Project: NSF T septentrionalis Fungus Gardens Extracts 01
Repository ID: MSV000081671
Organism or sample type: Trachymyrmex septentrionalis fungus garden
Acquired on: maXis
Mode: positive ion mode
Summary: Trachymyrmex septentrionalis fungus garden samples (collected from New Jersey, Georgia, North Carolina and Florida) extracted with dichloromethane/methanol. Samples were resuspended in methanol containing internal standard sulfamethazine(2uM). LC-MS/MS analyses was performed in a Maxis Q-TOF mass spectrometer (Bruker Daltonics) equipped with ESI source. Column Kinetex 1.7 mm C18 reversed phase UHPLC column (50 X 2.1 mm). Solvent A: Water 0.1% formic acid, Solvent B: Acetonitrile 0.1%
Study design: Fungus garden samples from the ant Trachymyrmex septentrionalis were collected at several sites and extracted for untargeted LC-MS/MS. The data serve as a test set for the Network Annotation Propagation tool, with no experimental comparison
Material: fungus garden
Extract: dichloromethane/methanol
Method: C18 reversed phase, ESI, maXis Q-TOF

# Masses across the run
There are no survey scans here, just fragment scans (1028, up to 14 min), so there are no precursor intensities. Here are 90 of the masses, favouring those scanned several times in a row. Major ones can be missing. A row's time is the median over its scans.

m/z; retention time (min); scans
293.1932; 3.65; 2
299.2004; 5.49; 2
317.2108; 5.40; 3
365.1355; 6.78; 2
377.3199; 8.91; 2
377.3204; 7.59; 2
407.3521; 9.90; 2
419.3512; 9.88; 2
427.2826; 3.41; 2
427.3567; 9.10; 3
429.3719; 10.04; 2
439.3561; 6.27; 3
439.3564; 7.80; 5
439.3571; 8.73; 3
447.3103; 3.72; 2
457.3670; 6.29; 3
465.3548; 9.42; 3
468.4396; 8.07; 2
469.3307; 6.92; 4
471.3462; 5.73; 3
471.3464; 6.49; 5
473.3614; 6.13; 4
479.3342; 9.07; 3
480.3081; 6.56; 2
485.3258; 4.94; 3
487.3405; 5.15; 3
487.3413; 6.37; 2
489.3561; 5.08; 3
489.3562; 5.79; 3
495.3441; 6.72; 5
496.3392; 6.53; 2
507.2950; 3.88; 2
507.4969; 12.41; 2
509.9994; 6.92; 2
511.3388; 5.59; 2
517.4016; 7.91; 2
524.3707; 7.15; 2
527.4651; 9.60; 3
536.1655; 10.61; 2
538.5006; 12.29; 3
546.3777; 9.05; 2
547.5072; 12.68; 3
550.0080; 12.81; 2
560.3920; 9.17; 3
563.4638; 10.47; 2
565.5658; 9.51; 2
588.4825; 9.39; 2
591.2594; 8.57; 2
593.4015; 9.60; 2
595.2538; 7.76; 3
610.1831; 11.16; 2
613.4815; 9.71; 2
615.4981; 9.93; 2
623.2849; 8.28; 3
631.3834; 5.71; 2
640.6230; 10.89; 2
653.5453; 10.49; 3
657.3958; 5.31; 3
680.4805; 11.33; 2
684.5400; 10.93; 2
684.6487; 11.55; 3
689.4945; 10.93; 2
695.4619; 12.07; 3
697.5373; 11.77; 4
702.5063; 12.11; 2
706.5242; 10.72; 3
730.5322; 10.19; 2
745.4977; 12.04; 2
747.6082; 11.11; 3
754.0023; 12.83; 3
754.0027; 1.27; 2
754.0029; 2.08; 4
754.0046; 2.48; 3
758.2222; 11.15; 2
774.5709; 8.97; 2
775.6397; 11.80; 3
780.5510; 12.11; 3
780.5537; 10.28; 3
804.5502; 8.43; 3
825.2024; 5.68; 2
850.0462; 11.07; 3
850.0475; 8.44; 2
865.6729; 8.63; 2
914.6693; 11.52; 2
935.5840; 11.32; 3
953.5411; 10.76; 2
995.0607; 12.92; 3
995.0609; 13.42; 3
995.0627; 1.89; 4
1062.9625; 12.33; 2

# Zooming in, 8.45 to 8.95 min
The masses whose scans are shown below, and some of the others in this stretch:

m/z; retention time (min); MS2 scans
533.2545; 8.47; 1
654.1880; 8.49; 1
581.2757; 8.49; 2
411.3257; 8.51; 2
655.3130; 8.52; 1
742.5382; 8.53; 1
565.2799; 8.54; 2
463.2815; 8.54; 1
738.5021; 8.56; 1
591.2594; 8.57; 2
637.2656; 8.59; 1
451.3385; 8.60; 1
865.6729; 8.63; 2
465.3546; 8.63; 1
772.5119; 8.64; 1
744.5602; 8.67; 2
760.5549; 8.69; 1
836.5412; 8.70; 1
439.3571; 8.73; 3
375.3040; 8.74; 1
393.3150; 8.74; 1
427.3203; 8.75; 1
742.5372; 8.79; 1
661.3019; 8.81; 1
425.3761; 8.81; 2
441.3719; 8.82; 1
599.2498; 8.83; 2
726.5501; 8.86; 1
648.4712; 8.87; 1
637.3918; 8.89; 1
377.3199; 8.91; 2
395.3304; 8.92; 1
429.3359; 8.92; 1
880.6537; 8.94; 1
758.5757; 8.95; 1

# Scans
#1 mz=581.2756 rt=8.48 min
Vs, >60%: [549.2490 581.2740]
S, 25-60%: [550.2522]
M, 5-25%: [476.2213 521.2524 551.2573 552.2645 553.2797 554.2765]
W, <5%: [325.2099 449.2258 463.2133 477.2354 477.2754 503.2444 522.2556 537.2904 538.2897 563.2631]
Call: Mass differences fit CH4O to 549.2490. Tentative formulas, best first: C27H42N4O8P+ 0.18; C32H36F3N4O3+ 0.13.

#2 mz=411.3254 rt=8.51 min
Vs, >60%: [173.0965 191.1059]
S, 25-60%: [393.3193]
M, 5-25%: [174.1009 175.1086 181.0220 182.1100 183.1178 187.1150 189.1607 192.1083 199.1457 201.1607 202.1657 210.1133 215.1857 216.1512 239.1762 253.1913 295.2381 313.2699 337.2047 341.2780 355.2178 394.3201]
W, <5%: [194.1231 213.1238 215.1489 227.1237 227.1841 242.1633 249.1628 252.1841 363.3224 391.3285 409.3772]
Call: Composition C28H43O2+; not identified further. Confidence 1.00.
Assigned peaks: 191.1059: C12H15O2+ | 173.0965: C12H13O+

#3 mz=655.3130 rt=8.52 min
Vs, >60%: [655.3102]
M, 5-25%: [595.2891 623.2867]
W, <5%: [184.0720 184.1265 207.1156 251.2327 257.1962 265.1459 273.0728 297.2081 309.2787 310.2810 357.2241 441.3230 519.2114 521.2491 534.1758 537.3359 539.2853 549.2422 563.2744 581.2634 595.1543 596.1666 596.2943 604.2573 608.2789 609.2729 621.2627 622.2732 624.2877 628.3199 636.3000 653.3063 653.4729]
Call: Best ion formula, uncertain: C37H43N4O7+. Confidence 0.80. Likely class: Tetrapyrroles and derivatives.
Ranked candidates for C37H42N4O7 [M+H]+: C=Cc1c2[nH]c(c1C)C=C1NC(=C(C(=O)C(=O)OC)c3[nH]c(c(C)c3C(=O)OC)C=c3[nH]c(c(C)c3CC)=C2)C(CCC(=O)OC)C1C 0.20 | C=Cc1c(C)c2cc3[nH]c(cc4nc(c(CC(=O)OC)c5nc(cc1[nH]2)C(C)=C5C(=O)OC)C(CCC(=O)OC)C4C)c(C)c3CCO 0.15 | CCC1c2cc3[nH]c4c(c3C)C(=O)C(C(=O)OC)c4c3nc(cc4[nH]c(cc(n2)C1C)c(C(C)=O)c4C)C(C)C3CCC(=O)OCCO 0.08 | something else 0.57
Assigned peaks: 655.3102: precursor | 623.2867: C36H39N4O6+ loss of CH4O | 609.2729: C35H37N4O6+ loss of C2H6O | 604.2573: C37H36N2O6+• | 595.2891: C35H39N4O5+ loss of C2H4O2 | 581.2634: C35H37N2O6+ loss of C2H6N2O | 563.2744: C32H39N2O7+ loss of C5H4N2 | 539.2853: C29H39N4O6+ | 521.2491: C29H35N3O6+• | 519.2114: C29H31N2O7+ | 357.2241: C17H31N3O5+• | 297.2081: C18H25N4+ | 273.0728: C13H11N3O4+• | 265.1459: C18H19NO+• | 257.1962: C12H25N4O2+

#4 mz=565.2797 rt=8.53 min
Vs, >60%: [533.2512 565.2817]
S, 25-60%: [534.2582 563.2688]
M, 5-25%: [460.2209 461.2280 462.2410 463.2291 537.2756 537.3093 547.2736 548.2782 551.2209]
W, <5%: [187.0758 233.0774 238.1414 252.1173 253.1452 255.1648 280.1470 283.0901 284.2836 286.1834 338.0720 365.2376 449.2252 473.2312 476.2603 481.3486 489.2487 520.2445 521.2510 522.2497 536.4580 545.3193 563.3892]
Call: Best ion formula, uncertain: C34H37N4O4+. This scan alone may not settle the call.

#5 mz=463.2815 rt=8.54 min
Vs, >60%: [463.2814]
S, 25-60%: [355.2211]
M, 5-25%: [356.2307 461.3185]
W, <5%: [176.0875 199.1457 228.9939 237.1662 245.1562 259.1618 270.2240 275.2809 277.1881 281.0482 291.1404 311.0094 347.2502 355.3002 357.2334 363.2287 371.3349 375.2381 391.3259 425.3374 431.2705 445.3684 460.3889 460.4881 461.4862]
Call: Best ion formula, uncertain: C28H40NaO4+.

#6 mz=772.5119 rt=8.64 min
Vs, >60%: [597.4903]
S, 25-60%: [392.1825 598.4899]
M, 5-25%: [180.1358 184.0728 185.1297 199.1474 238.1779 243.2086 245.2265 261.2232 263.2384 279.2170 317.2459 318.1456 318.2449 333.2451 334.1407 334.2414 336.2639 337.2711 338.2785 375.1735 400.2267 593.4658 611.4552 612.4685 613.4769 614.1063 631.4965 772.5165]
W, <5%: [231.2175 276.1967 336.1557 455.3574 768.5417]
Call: Best ion formula, uncertain: C41H75NO10P+. Confidence 0.73. Likely class: Glycerophospholipids.
Assigned peaks: 772.5165: precursor | 613.4769: C32H70O8P+ | 400.2267: C27H30NO2+ | 392.1825: C17H31NO7P+ | 336.1557: C14H27NO6P+ | 334.1407: C14H25NO6P+ | 318.1456: C14H25NO5P+ | 317.2459: C21H33O2+ | 279.2170: C14H31O5+ | 276.1967: C17H26NO2+ | 245.2265: C18H29+ | 199.1474: C15H19+ | 184.0728: C5H15NO4P+

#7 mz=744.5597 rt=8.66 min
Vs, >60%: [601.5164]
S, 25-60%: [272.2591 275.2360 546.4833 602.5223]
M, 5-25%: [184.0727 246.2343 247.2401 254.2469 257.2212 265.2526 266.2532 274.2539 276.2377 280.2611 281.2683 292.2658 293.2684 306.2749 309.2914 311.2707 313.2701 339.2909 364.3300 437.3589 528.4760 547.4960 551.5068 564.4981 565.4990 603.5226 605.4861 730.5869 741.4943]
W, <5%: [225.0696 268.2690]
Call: Ion C41H78NO10+, likely [M+H]+ of C41H77NO10; structure open. Confidence 0.86. Likely class: Sphingolipids.
Assigned peaks: 601.5164: C39H69O4+ | 565.4990: C39H65O2+ | 564.4981: C35H66NO4+ | 547.4960: C35H65NO3+• | 275.2360: C19H31O+ | 274.2539: C19H32N+ | 272.2591: C16H34NO2+ | 265.2526: C18H33O+ | 254.2469: C16H32NO+

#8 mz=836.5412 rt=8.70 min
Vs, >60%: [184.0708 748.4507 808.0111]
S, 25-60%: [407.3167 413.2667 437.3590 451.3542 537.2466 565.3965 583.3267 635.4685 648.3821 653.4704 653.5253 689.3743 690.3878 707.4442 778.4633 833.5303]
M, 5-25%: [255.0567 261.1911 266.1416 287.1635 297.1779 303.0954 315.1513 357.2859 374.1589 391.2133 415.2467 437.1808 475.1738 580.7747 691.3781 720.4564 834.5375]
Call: Best ion formula, uncertain: C46H79NO10P+. Confidence 0.54. Likely class: Glycerophospholipids.
Assigned peaks: 778.4633: C42H69NO10P+ loss of C4H10 | 748.4507: C41H67NO9P+ loss of C5H12O | 720.4564: C40H67NO8P+ | 707.4442: C43H64O6P+ | 690.3878: C38H59O9P+• | 653.5253: C39H74O5P+ | 653.4704: C41H66O4P+ | 635.4685: C41H63O5+ | 583.3267: C30H50NO8P+• | 537.2466: C27H40NO8P+• | 475.1738: C21H32O10P+ | 451.3542: C24H52O5P+ | 407.3167: C25H43O4+ | 287.1635: C18H23O3+

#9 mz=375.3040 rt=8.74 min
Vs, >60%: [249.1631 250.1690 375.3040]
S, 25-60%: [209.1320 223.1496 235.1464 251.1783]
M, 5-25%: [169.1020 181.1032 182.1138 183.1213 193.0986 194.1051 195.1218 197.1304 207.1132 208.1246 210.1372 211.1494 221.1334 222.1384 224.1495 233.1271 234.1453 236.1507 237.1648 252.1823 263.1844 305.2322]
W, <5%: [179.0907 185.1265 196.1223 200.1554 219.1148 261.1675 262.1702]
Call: Best ion formula, uncertain: C28H39+. This scan alone may not settle the call.

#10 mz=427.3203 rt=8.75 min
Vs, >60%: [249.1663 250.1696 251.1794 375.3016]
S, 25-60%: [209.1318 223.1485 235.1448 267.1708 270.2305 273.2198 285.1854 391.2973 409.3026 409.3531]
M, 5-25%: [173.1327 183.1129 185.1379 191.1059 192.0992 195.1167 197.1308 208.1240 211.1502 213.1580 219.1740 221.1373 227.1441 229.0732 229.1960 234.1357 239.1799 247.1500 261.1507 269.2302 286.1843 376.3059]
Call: Best ion formula, uncertain: C28H43O3+.

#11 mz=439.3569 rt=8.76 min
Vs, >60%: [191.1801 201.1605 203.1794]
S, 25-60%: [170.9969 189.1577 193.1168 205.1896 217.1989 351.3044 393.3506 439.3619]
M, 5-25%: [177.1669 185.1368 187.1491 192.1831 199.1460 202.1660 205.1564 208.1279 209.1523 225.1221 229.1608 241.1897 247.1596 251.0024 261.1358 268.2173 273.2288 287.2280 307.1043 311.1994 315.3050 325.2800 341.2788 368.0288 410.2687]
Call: Composition C30H47O2+; not identified further. Much of the strong signal is not assigned to this ion.

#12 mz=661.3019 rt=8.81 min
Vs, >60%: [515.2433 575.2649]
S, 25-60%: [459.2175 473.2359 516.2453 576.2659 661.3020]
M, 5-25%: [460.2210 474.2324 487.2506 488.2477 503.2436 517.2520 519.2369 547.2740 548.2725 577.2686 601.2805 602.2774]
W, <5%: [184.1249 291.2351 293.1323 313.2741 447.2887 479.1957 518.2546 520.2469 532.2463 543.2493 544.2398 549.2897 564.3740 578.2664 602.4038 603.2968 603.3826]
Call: Mass differences fit C2H4O2 to 601.2805, C6H10O4 to 515.2433.

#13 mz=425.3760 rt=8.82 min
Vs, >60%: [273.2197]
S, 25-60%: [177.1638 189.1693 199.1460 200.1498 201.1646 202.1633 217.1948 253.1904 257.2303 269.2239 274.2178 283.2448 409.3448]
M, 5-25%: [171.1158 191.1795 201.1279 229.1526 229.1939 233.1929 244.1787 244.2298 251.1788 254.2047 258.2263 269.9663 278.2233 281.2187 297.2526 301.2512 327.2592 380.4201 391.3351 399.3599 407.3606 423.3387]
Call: Best ion formula, uncertain: C30H49O+. Much of the strong signal is not assigned to this ion.

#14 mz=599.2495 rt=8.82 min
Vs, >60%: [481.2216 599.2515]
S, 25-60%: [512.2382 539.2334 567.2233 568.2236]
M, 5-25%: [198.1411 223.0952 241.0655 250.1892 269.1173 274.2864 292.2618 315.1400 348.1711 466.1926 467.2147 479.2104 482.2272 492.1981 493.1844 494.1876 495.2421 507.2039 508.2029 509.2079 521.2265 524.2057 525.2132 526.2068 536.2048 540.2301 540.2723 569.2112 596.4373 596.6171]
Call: Best ion formula, uncertain: C33H35N4O7+.

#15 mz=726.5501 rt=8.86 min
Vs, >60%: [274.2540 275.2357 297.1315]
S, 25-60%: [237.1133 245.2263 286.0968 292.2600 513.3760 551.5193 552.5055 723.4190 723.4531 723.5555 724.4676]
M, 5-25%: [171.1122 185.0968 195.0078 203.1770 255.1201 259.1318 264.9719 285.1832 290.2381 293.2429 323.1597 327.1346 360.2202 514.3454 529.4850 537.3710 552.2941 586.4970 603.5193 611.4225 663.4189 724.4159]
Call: Best ion formula, uncertain: C41H76NO9+. This scan alone may not settle the call.

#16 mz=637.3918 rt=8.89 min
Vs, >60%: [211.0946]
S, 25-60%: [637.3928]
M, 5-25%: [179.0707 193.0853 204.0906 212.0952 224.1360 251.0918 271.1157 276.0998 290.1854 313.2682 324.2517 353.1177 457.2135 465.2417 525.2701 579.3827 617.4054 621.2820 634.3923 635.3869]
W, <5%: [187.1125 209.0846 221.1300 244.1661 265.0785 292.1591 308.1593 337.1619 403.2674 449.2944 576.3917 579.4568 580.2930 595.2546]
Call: Best ion formula, uncertain: C33H58NaO10+. Confidence 0.54.
Assigned peaks: 337.1619: C16H26NaO6+ | 271.1157: C11H20NaO6+ | 251.0918: C13H15O5+ | 211.0946: C9H16NaO4+ | 193.0853: C11H13O3+ | 187.1125: C13H15O+ | 179.0707: C10H11O3+

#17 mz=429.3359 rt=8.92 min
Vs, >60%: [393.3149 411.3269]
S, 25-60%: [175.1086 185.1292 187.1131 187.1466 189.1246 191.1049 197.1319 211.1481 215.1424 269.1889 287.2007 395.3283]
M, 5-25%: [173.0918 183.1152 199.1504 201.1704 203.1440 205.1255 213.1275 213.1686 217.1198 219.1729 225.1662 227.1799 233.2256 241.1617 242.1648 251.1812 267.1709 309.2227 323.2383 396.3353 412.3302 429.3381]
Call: Composition C28H45O3+; not identified further.

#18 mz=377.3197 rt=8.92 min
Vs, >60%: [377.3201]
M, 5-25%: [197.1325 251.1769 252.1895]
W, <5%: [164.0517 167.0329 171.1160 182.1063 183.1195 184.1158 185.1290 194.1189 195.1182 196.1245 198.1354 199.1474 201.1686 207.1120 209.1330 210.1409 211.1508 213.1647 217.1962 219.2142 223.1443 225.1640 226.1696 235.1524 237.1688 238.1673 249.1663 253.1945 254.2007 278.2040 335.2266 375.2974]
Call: Best ion formula, uncertain: C28H41+. This scan alone may not settle the call.

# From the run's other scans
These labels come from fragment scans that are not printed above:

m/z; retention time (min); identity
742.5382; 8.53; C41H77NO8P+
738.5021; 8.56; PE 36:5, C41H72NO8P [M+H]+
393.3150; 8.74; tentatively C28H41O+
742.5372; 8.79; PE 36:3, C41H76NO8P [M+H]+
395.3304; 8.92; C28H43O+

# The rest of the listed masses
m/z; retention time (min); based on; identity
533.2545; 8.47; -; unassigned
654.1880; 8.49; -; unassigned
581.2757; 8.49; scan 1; unassigned
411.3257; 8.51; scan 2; C28H43O2+
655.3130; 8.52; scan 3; tentatively C37H43N4O7+
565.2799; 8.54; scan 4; tentatively C34H37N4O4+
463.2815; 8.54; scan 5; tentatively C28H40NaO4+
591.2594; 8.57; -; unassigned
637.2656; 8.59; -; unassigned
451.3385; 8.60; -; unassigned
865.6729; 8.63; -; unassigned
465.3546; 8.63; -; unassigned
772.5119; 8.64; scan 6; tentatively C41H75NO10P+
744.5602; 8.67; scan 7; probably C41H77NO10 [M+H]+
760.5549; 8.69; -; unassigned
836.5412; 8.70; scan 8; tentatively C46H79NO10P+
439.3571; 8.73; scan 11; probably C30H47O2+ (the spectrum may be mixed)
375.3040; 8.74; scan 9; tentatively C28H39+
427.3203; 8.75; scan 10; tentatively C28H43O3+
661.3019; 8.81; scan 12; unassigned
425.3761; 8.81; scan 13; tentatively C30H49O+ (the spectrum may be mixed)
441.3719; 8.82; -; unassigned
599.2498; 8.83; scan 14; tentatively C33H35N4O7+
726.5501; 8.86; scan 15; tentatively C41H76NO9+
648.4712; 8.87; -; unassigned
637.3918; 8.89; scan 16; tentatively C33H58NaO10+
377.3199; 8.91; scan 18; tentatively C28H41+
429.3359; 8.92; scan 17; probably C28H45O3+
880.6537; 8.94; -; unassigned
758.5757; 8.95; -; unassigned